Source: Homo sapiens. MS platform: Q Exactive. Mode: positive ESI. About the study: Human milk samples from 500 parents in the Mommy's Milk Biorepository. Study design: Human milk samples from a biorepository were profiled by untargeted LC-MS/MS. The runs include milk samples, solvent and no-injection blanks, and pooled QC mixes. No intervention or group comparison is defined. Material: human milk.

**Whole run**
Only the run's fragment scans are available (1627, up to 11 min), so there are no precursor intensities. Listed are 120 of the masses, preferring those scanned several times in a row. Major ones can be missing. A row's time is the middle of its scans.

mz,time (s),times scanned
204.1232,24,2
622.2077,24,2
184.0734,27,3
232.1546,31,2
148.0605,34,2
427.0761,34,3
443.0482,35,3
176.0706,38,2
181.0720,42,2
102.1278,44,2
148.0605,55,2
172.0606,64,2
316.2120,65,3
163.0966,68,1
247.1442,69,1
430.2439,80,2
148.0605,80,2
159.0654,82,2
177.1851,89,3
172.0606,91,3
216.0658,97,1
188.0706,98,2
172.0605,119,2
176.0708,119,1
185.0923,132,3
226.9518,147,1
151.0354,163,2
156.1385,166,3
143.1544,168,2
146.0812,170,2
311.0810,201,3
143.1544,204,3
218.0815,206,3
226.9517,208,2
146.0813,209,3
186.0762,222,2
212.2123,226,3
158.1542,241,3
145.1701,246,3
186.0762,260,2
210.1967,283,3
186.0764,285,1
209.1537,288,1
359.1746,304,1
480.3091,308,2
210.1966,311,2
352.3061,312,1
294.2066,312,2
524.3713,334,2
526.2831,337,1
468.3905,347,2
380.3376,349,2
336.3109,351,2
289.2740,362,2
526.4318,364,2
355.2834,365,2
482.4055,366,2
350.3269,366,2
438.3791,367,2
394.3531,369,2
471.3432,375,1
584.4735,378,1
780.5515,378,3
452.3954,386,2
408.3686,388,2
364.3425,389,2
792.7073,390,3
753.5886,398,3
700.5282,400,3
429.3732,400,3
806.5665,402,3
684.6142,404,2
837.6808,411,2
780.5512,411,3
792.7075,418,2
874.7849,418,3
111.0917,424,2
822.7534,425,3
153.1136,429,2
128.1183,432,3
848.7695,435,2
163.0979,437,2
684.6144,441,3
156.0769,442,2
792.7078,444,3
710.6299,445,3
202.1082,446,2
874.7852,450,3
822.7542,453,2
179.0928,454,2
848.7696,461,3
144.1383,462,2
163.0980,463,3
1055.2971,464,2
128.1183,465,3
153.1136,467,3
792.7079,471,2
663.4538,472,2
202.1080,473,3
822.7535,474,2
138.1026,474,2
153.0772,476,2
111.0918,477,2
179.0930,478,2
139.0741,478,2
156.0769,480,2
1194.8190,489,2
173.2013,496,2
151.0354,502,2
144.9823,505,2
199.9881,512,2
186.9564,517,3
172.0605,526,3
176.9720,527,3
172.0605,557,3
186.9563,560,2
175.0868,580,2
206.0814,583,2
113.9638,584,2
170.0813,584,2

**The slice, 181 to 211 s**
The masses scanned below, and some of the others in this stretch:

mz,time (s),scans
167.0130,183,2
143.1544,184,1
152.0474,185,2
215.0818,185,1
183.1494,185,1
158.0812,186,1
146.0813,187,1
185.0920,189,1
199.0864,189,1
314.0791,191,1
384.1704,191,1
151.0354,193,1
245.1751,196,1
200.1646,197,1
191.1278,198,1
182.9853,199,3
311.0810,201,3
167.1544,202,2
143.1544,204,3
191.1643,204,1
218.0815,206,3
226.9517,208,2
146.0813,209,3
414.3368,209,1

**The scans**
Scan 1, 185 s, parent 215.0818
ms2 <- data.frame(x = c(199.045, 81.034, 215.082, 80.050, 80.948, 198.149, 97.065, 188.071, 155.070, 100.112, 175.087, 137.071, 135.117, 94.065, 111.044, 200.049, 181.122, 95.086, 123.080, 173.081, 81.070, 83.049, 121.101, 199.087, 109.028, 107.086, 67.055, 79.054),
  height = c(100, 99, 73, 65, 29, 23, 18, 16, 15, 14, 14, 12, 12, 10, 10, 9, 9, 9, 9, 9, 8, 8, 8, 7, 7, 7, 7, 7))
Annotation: The ion is C12H11N2O2+. This scan alone may not settle the call.

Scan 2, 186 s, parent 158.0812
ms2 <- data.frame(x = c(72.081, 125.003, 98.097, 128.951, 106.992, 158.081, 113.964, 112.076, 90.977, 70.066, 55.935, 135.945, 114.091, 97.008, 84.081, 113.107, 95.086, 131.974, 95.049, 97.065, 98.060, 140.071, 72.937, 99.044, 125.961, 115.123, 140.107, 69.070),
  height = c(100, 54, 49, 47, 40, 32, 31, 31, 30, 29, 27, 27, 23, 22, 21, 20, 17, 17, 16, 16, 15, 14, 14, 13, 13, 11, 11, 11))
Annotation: C7H12NO3+; most likely C7H11NO3 as [M+H]+. No structure assigned.

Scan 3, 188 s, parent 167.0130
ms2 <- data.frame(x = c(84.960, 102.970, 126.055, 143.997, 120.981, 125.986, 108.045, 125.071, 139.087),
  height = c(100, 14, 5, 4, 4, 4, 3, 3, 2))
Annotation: Likely calcium adduct ion: CaC5H7N2O2+. (p = 0.65)

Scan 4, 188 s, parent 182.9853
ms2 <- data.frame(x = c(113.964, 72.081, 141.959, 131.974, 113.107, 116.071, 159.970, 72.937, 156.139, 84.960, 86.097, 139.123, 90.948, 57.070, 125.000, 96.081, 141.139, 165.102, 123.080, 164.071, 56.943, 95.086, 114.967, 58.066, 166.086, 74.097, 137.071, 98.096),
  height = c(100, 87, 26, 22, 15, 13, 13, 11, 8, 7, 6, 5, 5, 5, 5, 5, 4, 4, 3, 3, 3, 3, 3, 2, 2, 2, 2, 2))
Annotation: Likely iron adduct ion: FeC5H7N2O2+. (p = 0.82)

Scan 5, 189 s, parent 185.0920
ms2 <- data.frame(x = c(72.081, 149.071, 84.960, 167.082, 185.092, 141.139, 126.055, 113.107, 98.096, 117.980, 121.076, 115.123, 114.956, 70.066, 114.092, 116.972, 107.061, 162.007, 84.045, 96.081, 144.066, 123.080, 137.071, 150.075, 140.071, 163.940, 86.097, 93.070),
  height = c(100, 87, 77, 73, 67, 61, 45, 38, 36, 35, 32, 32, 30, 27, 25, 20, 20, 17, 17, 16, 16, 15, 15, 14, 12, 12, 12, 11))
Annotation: C8H13N2O3+; most likely C8H12N2O3 as [M+H]+. No structure assigned. (p = 0.76).
Ranked candidates for C8H12N2O3 [M+H]+:
- 4-pyrazin-2-ylbutane-1,2,3-triol, OCC(O)C(O)Cc1cnccn1: 18%
- 3-[3-(hydroxymethyl)pyrazin-2-yl]propane-1,2-diol, OCc1nccnc1CC(O)CO: 3%
- [5,6-bis(hydroxymethyl)-3-methylpyrazin-2-yl]methanol, Cc1nc(CO)c(CO)nc1CO: 3%
- something else: 76%
Peaks:
- 70.066: C4H8N+ loss of C4H5NO3
- 72.081: C4H10N+ loss of C4H3NO3
- 84.045: C4H6NO+ loss of C4H7NO2
- 86.097: C5H12N+ loss of C3HNO3
- 93.070: C7H9+ loss of CH4N2O3
- 96.081: C6H10N+ loss of C2H3NO3
- 98.096: C6H12N+ loss of C2HNO3
- 107.061: C6H7N2+ loss of C2H6O3
- 113.107: C6H13N2+ loss of C2O3
- 114.092: C6H12NO+ loss of C2HNO2
- 121.076: C7H9N2+ loss of CH2O2 + H2O
- 126.055: C6H8NO2+ loss of C2H5NO
- 137.071: C7H9N2O+ loss of CH4O2
- 140.071: C7H10NO2+ loss of CH3NO
- 144.066: C6H10NO3+ loss of C2H3N
- 149.071: C8H9N2O+ loss of 2 H2O
- 167.082: C8H11N2O2+ loss of H2O
- 185.092: precursor

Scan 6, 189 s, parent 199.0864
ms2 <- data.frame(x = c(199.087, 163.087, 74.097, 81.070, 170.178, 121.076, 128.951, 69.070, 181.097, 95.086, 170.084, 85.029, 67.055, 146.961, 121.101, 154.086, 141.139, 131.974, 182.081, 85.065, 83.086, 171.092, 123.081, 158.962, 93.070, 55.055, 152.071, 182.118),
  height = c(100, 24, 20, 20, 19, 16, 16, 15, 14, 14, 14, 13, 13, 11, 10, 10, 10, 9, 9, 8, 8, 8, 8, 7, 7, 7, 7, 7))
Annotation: Ion formula probably C12H11N2O+. This scan alone may not settle the call.

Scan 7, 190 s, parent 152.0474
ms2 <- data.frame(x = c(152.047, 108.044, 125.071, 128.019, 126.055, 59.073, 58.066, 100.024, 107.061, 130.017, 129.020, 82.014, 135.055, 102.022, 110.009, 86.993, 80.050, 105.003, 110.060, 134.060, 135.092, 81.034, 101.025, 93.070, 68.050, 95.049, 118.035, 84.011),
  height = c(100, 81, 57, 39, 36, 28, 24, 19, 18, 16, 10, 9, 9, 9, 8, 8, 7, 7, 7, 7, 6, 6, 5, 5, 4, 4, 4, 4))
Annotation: By mass alone: 108.044 C6H6NO+, 81.034 C5H5O+, 80.050 C5H6N+, 68.050 C4H6N+, 58.066 C3H8N+. No confident formula. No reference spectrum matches.

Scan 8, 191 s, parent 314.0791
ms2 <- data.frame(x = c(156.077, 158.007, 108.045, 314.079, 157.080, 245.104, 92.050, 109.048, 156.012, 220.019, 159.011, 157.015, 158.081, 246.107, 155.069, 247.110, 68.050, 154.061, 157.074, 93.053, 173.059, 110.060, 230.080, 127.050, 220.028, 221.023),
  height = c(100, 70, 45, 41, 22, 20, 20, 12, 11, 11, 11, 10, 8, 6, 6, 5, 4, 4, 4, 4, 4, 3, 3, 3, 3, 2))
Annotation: By mass alone: 156.077 C6H10N3O2+, 108.045 C6H6NO+, 92.050 C6H6N+. No confident formula. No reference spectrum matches.

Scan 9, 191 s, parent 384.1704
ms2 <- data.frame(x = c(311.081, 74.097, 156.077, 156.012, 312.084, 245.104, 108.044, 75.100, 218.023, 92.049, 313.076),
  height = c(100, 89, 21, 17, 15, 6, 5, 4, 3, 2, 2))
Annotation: By mass alone: 156.077 C6H10N3O2+, 108.044 C6H6NO+, 74.097 C4H12N+. Candidate ion formulas, none certain: C16H26N5O4S+ 0.18; C24H22N3O2+ 0.11. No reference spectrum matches.

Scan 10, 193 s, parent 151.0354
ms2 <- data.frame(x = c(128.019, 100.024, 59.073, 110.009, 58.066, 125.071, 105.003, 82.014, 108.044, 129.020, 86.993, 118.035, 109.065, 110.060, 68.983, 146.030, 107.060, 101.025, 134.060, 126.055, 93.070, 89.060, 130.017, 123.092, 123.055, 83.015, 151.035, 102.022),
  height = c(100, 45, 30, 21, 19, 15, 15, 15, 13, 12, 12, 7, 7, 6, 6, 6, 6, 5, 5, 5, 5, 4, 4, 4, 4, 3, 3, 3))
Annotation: Likely magnesium adduct ion: MgC5H7N2O2+. This scan alone may not settle the call. (p = 0.77)

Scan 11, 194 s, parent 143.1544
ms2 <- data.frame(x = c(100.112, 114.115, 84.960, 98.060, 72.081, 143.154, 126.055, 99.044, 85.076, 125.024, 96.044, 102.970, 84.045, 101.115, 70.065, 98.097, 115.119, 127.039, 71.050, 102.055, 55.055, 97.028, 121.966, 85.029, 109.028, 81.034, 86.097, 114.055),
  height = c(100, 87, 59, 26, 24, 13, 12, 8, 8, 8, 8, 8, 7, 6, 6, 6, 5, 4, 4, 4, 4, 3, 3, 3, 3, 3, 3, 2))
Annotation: C8H19N2+; most likely C8H18N2 as [M+H]+. No structure assigned. (p = 0.81).
Peaks:
- 70.065: C4H8N+ loss of C4H11N
- 72.081: C4H10N+ loss of C4H9N
- 85.076: C4H9N2+ loss of C4H10
- 98.097: C6H12N+ loss of C2H7N
- 100.112: C6H14N+ loss of C2H5N
- 143.154: precursor

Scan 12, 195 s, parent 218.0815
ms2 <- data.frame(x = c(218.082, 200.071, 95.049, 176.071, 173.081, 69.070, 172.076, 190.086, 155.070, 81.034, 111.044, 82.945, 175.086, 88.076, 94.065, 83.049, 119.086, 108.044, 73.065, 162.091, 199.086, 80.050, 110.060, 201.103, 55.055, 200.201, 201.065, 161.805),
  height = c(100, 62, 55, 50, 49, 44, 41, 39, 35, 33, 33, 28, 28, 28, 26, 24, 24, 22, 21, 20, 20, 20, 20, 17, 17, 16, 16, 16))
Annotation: The ion is C12H12NO3+. (p = 0.97).
Peaks:
- 55.055: C4H7+ loss of C8H5NO3
- 80.050: C5H6N+ loss of C7H6O3
- 81.034: C5H5O+ loss of C7H7NO2
- 83.049: C5H7O+ loss of C7H5NO2
- 94.065: C6H8N+ loss of C6H4O3
- 95.049: C6H7O+ loss of C6H5NO2
- 108.044: C6H6NO+ loss of C6H6O2
- 110.060: C6H8NO+ loss of C6H4O2
- 111.044: C6H7O2+ loss of C6H5NO
- 119.086: C9H11+ loss of C3HNO3
- 162.091: C10H12NO+ loss of C2O2
- 172.076: C11H10NO+ loss of CH2O2
- 176.071: C10H10NO2+ loss of C2H2O
- 190.086: C11H12NO2+ loss of CO
- 200.071: C12H10NO2+ loss of H2O
- 218.082: precursor

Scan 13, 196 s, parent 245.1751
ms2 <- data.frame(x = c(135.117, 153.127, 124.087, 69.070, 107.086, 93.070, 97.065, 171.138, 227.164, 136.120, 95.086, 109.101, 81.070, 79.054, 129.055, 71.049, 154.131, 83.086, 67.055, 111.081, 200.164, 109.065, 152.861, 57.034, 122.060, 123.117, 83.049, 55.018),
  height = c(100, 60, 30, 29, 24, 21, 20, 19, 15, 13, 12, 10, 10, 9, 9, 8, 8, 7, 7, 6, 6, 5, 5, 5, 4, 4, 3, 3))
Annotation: C13H25O4+; most likely C13H24O4 as [M+H]+. No structure assigned. (p = 0.71).
Peaks:
- 57.034: C3H5O+ loss of C10H20O3
- 67.055: C5H7+ loss of C8H18O4
- 69.070: C5H9+ loss of C8H16O4
- 71.049: C4H7O+ loss of C9H18O3
- 79.054: C6H7+
- 81.070: C6H9+ loss of C7H16O4
- 83.086: C6H11+ loss of C7H14O4
- 93.070: C7H9+
- 95.086: C7H11+ loss of C6H14O4
- 97.065: C6H9O+ loss of C7H16O3
- 107.086: C8H11+
- 109.065: C7H9O+
- 109.101: C8H13+ loss of C5H12O4
- 111.081: C7H11O+ loss of C6H14O3
- 123.117: C9H15+ loss of C4H10O4
- 129.055: C6H9O3+ loss of C7H16O
- 135.117: C10H15+
- 153.127: C10H17O+ loss of C3H8O3
- 171.138: C10H19O2+ loss of C3H6O2
- 227.164: C13H23O3+ loss of H2O

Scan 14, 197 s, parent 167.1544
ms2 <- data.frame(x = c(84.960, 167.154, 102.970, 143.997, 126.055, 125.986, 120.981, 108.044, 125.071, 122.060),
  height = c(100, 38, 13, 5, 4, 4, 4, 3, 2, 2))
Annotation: Ion formula probably C10H19N2+. This spectrum alone may not be enough to confirm it. Much of the strong signal is not assigned to this ion.

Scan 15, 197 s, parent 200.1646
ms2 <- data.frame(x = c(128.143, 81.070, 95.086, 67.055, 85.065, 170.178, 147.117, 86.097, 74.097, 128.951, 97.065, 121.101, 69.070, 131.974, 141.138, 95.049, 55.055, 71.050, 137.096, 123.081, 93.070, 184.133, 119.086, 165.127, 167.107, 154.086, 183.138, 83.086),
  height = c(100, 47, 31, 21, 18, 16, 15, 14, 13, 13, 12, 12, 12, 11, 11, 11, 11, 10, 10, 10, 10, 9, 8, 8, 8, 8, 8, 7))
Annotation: The ion is C11H22NO2+. This scan alone may not settle the call. (p = 0.95).
Peaks:
- 55.055: C4H7+ loss of C7H15NO2
- 67.055: C5H7+ loss of C6H15NO2
- 69.070: C5H9+ loss of C6H13NO2
- 71.050: C4H7O+ loss of C7H15NO
- 81.070: C6H9+ loss of C5H13NO2
- 83.086: C6H11+ loss of C5H11NO2
- 85.065: C5H9O+ loss of C6H13NO
- 93.070: C7H9+
- 95.049: C6H7O+
- 95.086: C7H11+ loss of C4H11NO2
- 97.065: C6H9O+ loss of C5H13NO
- 119.086: C9H11+
- 121.101: C9H13+
- 123.081: C8H11O+
- 137.096: C9H13O+
- 147.117: C11H15+ loss of 2 H2O + NH3
- 165.127: C11H17O+ loss of H2O + NH3
- 183.138: C11H19O2+ loss of NH3
- 184.133: C10H18NO2+ loss of CH4

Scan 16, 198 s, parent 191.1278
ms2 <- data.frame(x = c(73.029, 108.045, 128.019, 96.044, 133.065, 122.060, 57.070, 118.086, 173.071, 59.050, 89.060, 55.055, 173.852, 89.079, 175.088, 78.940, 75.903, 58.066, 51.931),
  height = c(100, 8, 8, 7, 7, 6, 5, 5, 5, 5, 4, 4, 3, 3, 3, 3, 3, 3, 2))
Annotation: C9H19O4+; most likely C9H18O4 as [M+H]+. No structure assigned. (p = 0.80).
Ranked candidates for C9H18O4 [M+H]+:
- 2-(2-butoxyethoxy)ethyl formate, CCCCOCCOCCOC=O: 14%
- something else: 86%
Peaks:
- 57.070: C4H9+ loss of C5H10O4
- 59.050: C3H7O+ loss of C6H12O3
- 73.029: C3H5O2+ loss of C6H14O2
- 89.060: C4H9O2+ loss of C5H10O2

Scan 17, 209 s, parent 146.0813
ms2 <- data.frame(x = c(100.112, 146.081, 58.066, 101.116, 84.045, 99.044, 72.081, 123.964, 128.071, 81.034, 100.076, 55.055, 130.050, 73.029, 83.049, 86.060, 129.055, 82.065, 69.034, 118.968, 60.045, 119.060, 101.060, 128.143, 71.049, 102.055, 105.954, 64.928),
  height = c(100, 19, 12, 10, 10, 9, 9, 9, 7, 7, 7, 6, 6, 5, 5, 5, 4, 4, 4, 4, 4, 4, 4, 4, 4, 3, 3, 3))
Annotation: Ion formula probably C6H12NO3+. Much of the strong signal is not assigned to this ion.

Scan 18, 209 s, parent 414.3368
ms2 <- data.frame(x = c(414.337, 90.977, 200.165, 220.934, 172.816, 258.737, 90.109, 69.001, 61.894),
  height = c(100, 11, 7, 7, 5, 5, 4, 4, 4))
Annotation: Ion formula probably C27H44NO2+. This scan alone may not settle the call.

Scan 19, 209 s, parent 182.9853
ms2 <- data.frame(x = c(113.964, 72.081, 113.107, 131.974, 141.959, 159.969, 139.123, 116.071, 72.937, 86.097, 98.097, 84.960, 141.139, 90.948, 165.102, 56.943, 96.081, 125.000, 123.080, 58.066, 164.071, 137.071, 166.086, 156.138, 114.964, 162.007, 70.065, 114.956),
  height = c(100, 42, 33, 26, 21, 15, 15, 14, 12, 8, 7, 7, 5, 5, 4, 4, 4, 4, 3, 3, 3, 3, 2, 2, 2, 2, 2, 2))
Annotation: Reads as inorganic or metal-containing ion. (p = 0.80)

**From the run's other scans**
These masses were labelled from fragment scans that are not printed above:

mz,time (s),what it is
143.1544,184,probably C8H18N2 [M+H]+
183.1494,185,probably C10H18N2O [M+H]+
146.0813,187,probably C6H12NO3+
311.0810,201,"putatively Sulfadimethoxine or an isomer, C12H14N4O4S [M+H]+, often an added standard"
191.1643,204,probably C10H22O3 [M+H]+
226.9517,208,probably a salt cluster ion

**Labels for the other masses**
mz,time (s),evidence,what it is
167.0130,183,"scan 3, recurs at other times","probably a calcium adduct ion (perhaps background, or a peak's tail)"
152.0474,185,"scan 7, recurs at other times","unassigned (perhaps background, or a peak's tail)"
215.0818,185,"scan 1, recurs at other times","probably C12H11N2O2+ (perhaps background, or a peak's tail)"
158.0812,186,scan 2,probably C7H11NO3 [M+H]+
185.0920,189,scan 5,probably C8H12N2O3 [M+H]+
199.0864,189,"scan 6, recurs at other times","tentatively C12H11N2O+ (perhaps background, or a peak's tail)"
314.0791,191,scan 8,unassigned
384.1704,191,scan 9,unassigned
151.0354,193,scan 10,probably a magnesium adduct ion
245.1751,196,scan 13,probably C13H24O4 [M+H]+
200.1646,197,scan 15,probably C11H22NO2+
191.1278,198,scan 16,probably C9H18O4 [M+H]+
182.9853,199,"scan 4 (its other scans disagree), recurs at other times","probably an iron adduct ion (perhaps background, or a peak's tail)"
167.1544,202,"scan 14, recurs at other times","tentatively C10H19N2+ (the spectrum may be mixed) (perhaps background, or a peak's tail)"
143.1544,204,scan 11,probably C8H18N2 [M+H]+
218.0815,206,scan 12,C12H12NO3+
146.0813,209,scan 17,tentatively C6H12NO3+ (the spectrum may be mixed)
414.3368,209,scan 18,tentatively C27H44NO2+